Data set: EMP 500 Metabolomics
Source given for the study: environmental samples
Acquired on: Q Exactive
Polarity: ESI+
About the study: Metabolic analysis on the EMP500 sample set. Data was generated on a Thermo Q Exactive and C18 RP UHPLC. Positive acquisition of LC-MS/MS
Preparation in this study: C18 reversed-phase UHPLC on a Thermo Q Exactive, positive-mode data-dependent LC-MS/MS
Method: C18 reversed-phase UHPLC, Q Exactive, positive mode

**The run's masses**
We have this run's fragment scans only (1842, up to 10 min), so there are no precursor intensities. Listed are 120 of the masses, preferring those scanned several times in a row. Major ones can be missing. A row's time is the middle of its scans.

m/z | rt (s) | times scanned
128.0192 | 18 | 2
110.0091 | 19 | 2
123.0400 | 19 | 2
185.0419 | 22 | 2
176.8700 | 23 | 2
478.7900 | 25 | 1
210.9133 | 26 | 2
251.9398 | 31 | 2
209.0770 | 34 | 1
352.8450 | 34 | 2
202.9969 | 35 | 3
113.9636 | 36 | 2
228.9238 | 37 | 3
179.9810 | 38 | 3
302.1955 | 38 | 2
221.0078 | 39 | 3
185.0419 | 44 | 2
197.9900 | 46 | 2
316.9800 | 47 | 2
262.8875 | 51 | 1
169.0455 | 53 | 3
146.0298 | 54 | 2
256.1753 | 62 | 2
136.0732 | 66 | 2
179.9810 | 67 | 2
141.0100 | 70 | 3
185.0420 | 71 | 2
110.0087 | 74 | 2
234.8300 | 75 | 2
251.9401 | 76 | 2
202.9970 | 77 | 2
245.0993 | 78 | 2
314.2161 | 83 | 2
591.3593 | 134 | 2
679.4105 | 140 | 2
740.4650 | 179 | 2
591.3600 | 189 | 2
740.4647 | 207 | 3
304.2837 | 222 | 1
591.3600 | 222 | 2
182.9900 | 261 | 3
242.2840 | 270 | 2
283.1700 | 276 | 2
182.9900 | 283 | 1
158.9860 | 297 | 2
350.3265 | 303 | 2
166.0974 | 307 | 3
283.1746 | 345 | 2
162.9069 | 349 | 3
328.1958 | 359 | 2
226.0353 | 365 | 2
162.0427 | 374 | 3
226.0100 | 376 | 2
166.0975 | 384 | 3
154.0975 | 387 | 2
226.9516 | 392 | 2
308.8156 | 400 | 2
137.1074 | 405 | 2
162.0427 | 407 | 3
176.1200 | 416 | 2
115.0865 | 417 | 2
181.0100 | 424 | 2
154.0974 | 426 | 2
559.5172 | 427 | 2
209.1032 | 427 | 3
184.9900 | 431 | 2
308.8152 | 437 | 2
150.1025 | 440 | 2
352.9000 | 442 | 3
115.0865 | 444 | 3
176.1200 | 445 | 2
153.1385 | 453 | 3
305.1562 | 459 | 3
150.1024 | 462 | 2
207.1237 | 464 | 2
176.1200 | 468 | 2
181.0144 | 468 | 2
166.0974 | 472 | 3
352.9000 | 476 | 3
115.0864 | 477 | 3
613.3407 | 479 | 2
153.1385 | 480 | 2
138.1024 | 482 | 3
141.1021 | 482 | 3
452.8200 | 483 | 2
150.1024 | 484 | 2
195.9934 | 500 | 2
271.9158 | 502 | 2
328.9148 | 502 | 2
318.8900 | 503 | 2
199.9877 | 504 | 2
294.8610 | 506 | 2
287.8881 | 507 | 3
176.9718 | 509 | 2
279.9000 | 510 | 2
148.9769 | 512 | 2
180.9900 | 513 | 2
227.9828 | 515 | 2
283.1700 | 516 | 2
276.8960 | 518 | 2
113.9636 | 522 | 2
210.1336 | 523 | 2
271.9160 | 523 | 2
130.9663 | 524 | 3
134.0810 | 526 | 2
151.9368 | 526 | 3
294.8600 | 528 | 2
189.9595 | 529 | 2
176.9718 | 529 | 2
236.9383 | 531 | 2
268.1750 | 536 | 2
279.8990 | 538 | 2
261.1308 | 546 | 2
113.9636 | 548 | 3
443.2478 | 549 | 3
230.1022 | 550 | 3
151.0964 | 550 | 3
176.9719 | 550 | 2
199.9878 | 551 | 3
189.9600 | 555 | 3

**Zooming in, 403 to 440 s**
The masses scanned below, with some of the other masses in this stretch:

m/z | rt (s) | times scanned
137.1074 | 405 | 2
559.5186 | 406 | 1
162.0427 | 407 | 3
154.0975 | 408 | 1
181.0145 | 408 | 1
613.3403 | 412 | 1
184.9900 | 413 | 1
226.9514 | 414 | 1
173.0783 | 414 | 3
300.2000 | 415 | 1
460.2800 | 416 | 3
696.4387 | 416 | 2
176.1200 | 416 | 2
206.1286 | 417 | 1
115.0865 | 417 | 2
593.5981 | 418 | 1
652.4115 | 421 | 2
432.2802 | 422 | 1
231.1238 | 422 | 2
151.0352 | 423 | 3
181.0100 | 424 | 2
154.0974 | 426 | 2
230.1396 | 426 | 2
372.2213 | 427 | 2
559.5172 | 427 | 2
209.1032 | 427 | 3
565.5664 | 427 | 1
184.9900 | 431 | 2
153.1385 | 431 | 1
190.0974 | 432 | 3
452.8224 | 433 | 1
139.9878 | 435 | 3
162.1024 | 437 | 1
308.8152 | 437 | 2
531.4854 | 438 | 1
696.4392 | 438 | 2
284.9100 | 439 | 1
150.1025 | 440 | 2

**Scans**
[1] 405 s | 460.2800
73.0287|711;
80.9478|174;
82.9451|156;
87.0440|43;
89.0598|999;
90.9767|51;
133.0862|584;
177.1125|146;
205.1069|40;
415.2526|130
Ranked ion formulas (unconfirmed): C21H44NNaO6P+ 0.69; C25H38N3O5+ 0.21. If right, neutral C21H44NO6P, [M+Na]+. If C21H44NNaO6P+: assigned ions: 87.0440 C4H7O2+, 73.0287 C3H5O2+.

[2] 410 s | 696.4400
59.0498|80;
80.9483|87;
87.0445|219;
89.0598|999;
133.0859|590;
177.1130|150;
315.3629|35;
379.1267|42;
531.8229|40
Likely HO-PEG15-OH, OCCOCCOCCOCCOCCOCCOCCOCCOCCOCCOCCOCCOCCOCCOCCO (C30H62O16, [M+NH4]+). Likely class: Organooxygen compounds.
Structure candidates for C30H62O16 [M+NH4]+, most likely first: HO-PEG15-OH, OCCOCCOCCOCCOCCOCCOCCOCCOCCOCCOCCOCCOCCOCCOCCO: 0.88; something else: 0.12
Fragment ions: 59.0498: C3H7O+; 87.0445: C4H7O2+; 89.0598: C4H9O2+; 177.1130: C8H17O4+

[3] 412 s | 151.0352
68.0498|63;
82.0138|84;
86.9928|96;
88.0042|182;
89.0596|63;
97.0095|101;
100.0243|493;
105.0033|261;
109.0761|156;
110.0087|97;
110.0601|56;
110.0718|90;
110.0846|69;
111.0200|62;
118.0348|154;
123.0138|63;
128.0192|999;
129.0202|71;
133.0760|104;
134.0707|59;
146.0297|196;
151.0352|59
Probably not a sample metabolite as such: magnesium adduct ion, MgC5H7N2O2+.

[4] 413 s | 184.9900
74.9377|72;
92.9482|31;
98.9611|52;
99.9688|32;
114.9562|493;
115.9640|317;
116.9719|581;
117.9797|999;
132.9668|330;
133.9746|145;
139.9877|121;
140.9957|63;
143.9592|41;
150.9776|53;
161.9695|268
Reads as inorganic or metal-containing ion.

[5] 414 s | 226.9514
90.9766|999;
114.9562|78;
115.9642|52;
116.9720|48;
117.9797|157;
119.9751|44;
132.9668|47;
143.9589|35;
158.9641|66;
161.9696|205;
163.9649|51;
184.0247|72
Reads as salt cluster ion.

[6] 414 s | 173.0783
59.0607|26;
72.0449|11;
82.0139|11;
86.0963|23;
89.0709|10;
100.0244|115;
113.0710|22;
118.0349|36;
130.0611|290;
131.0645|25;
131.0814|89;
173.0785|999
Best ion formula, uncertain: C6H14NaO4+. Another ion of the same compound would help confirm this.

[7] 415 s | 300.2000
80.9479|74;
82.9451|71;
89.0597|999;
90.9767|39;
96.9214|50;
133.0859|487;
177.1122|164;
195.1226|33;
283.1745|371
Losses from the precursor: NH3 to 283.1745. Low-mass fragments fit 89.0597 C4H9O2+. Possible markers: 89.0597 (polyethylene glycol unit).

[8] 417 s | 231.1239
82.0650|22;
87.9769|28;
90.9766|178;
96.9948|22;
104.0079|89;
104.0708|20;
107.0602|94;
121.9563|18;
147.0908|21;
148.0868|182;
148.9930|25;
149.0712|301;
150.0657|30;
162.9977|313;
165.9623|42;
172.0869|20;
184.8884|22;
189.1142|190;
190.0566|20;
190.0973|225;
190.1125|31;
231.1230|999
Best ion formula, uncertain: C12H15N4O+. This scan alone may not settle the call.
Fragment ions: 82.0650: C5H8N+; 107.0602: C6H7N2+; 147.0908: C9H11N2+; 148.0868: C8H10N3+; 149.0712: C8H9N2O+; 150.0657: C7H8N3O+; 172.0869: C10H10N3+; 189.1142: C10H13N4+; 190.0973: C10H12N3O+; 231.1230: C12H15N4O+ (precursor)

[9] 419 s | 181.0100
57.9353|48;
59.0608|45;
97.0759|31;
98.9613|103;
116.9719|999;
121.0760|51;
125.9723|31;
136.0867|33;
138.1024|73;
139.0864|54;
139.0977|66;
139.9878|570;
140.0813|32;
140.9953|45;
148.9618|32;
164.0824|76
Reads as inorganic or metal-containing ion. This scan alone may not settle the call.

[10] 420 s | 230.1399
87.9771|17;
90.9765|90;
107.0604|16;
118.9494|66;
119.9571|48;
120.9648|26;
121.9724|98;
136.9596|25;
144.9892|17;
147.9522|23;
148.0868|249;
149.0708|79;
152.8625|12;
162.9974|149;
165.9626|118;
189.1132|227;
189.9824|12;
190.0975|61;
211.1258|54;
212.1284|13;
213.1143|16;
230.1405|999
Best ion formula, uncertain: C12H16N5+. This scan alone may not settle the call.

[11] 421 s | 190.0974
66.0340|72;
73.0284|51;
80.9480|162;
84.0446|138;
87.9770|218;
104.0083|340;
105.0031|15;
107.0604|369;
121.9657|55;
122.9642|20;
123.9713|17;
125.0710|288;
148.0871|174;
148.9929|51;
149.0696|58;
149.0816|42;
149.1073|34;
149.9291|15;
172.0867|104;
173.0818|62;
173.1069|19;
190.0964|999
Best ion formula, uncertain: C10H12N3O+.
Structure candidates for C10H11N3O [M+H]+, most likely first: Cc1cc(C)n2c(=O)cc(C)nc2n1 (in silico): 0.11; something else: 0.89
Fragment ions: 66.0340: C4H4N+; 84.0446: C4H6NO+; 107.0604: C6H7N2+; 125.0710: C6H9N2O+; 148.0871: C8H10N3+; 172.0867: C10H10N3+; 190.0964: C10H12N3O+ (precursor)

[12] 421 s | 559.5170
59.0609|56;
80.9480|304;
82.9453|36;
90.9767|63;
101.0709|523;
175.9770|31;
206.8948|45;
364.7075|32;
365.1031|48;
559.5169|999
Tentatively N-[2-(hexadecanoylamino)ethyl]hexadecanamide, CCCCCCCCCCCCCCCC(=O)NCCNC(=O)CCCCCCCCCCCCCCC or a related isomer (C34H68N2O2, [M+Na]+). Another ion of the same compound would help confirm this.
Fragment ions: 59.0609: C2H7N2+; 101.0709: C4H9N2O+; 559.5169: C34H68N2NaO2+ (precursor)

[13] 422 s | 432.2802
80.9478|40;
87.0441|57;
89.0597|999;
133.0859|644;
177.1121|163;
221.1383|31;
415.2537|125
Likely Nonaethylene glycol, OCCOCCOCCOCCOCCOCCOCCOCCOCCO (C18H38O10, [M+NH4]+). Likely class: Organooxygen compounds.
Structure candidates for C18H38O10 [M+NH4]+, most likely first: Nonaethylene glycol, OCCOCCOCCOCCOCCOCCOCCOCCOCCO: 0.88; something else: 0.12
Fragment ions: 87.0441: C4H7O2+; 89.0597: C4H9O2+; 177.1121: C8H17O4+; 415.2537: C18H39O10+

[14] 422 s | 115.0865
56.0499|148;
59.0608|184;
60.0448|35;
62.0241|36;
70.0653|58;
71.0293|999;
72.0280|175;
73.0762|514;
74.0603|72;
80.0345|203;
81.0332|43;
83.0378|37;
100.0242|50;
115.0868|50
Ion C5H11N2O+, likely [M+H]+ of C5H10N2O; structure open. Much of the strong signal is not assigned to this ion.

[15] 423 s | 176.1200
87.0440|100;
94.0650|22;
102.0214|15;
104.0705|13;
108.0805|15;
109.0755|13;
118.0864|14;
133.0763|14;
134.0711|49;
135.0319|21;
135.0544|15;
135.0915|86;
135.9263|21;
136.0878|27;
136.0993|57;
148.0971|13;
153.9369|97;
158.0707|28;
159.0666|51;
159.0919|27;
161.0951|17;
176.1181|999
Low-mass fragments fit 159.0919 C10H11N2+, 135.0915 C8H11N2+, 134.0711 C7H8N3+, 94.0650 C6H8N+. Possible markers: 159.0919 (tryptophan immonium).

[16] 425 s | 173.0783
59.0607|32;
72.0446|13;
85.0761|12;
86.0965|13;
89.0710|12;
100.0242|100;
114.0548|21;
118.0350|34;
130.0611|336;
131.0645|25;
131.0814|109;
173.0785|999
Low-mass fragments fit 131.0814 C5H11N2O2+, 114.0548 C5H8NO2+.

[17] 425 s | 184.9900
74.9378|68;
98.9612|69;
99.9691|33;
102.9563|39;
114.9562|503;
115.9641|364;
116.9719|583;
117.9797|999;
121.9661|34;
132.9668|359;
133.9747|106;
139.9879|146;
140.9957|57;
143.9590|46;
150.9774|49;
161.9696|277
Reads as inorganic or metal-containing ion.

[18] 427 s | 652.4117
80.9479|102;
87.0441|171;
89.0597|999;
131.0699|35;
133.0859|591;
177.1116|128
Likely HO-PEG14-OH, OCCOCCOCCOCCOCCOCCOCCOCCOCCOCCOCCOCCOCCOCCO (C28H58O15, [M+NH4]+).
Structure candidates for C28H58O15 [M+NH4]+, most likely first: HO-PEG14-OH, OCCOCCOCCOCCOCCOCCOCCOCCOCCOCCOCCOCCOCCOCCO: 0.85; something else: 0.15
Fragment ions: 87.0441: C4H7O2+; 89.0597: C4H9O2+; 177.1116: C8H17O4+

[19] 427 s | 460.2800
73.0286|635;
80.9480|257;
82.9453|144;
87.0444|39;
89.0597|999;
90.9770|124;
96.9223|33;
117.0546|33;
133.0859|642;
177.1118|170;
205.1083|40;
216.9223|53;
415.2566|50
Low-mass fragments fit 89.0597 C4H9O2+, 73.0286 C3H5O2+. Possible markers: 89.0597 (polyethylene glycol unit). Ranked ion formulas (unconfirmed): C21H44NNaO6P+ 0.52; C25H38N3O5+ 0.22. If right, neutral C21H44NO6P, [M+Na]+.

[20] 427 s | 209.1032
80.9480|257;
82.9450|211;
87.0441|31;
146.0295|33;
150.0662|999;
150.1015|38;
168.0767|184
Best ion formula, uncertain: C9H13N4O2+.
Fragment ions: 150.0662: C7H8N3O+; 168.0767: C7H10N3O2+

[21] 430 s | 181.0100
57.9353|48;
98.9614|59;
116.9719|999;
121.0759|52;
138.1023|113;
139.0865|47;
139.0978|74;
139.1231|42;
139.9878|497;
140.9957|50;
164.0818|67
Reads as inorganic or metal-containing ion. This scan alone may not settle the call.

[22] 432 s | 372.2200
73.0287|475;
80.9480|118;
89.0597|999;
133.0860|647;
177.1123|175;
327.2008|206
Low-mass fragments fit 89.0597 C4H9O2+, 73.0287 C3H5O2+. Possible markers: 89.0597 (polyethylene glycol unit). Ranked ion formulas (unconfirmed): C19H34NO4S+ 0.81. If right, neutral C19H33NO4S, [M+H]+.

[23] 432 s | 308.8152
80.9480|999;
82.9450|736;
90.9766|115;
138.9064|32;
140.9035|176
Reads as inorganic or metal-containing ion.

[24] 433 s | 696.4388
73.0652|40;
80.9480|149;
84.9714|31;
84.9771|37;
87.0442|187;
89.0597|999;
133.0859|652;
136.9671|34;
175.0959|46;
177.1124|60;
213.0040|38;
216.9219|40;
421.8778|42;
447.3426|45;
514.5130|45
Likely HO-PEG15-OH, OCCOCCOCCOCCOCCOCCOCCOCCOCCOCCOCCOCCOCCOCCOCCO (C30H62O16, [M+NH4]+).
Structure candidates for C30H62O16 [M+NH4]+, most likely first: HO-PEG15-OH, OCCOCCOCCOCCOCCOCCOCCOCCOCCOCCOCCOCCOCCOCCOCCO: 0.87; something else: 0.13
Fragment ions: 73.0652: C4H9O+; 87.0442: C4H7O2+; 89.0597: C4H9O2+; 175.0959: C8H15O4+; 177.1124: C8H17O4+

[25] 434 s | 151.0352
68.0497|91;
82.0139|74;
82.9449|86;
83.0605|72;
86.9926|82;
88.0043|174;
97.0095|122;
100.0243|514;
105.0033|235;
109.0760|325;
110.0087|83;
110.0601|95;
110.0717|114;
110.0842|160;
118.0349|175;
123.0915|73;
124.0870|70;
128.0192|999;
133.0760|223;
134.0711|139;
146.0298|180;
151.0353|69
Probably not a sample metabolite as such: magnesium adduct ion, MgC5H7N2O2+.

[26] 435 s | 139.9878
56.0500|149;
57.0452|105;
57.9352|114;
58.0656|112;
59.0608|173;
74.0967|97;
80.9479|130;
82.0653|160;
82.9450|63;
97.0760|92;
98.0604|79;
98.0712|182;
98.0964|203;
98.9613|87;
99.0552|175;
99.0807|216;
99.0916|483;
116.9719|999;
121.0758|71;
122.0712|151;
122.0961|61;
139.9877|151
Unknown.

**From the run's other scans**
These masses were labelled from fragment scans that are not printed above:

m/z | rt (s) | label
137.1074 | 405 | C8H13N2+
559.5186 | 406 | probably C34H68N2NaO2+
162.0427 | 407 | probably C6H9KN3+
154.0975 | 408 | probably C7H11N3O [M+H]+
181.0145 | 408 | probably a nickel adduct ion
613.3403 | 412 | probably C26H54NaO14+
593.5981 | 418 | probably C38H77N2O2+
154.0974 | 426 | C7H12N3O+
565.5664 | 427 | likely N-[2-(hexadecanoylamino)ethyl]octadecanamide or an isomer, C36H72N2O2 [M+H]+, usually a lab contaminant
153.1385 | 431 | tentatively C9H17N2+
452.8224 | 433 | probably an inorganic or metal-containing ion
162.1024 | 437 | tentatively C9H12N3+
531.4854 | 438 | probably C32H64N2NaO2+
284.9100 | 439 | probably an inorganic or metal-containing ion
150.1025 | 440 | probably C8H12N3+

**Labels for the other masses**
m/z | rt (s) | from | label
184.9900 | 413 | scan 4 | probably an inorganic or metal-containing ion
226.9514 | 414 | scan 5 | probably a salt cluster ion
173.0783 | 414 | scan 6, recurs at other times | tentatively C6H14NaO4+ (perhaps background, or a peak's tail)
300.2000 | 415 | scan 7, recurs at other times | unassigned (perhaps background, or a peak's tail)
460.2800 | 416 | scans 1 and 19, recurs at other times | unassigned (perhaps background, or a peak's tail)
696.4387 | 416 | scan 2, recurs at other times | likely HO-PEG15-OH, C30H62O16 [M+NH4]+, usually a lab contaminant (perhaps background, or a peak's tail)
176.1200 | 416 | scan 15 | unassigned
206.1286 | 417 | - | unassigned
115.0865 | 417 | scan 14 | probably C5H10N2O [M+H]+ (the spectrum may be mixed)
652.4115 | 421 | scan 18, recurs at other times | likely HO-PEG14-OH, C28H58O15 [M+NH4]+, usually a lab contaminant (perhaps background, or a peak's tail)
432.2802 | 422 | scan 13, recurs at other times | likely Nonaethylene glycol, C18H38O10 [M+NH4]+, usually a lab contaminant (perhaps background, or a peak's tail)
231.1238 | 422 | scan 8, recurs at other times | tentatively C12H15N4O+ (perhaps background, or a peak's tail)
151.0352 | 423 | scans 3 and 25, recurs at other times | probably a magnesium adduct ion (perhaps background, or a peak's tail)
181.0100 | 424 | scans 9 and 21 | probably an inorganic or metal-containing ion
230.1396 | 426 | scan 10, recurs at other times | tentatively C12H16N5+ (perhaps background, or a peak's tail)
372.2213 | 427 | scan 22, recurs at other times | unassigned (perhaps background, or a peak's tail)
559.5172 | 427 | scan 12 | tentatively N-[2-(hexadecanoylamino)ethyl]hexadecanamide or an isomer, C34H68N2O2 [M+Na]+, usually a lab contaminant
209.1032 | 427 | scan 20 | tentatively C9H13N4O2+
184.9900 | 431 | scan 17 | probably an inorganic or metal-containing ion
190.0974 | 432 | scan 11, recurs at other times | tentatively C10H12N3O+ (perhaps background, or a peak's tail)
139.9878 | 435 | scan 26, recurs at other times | unassigned (perhaps background, or a peak's tail)
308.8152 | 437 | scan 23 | probably an inorganic or metal-containing ion
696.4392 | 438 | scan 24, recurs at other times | likely HO-PEG15-OH, C30H62O16 [M+NH4]+, usually a lab contaminant (perhaps background, or a peak's tail)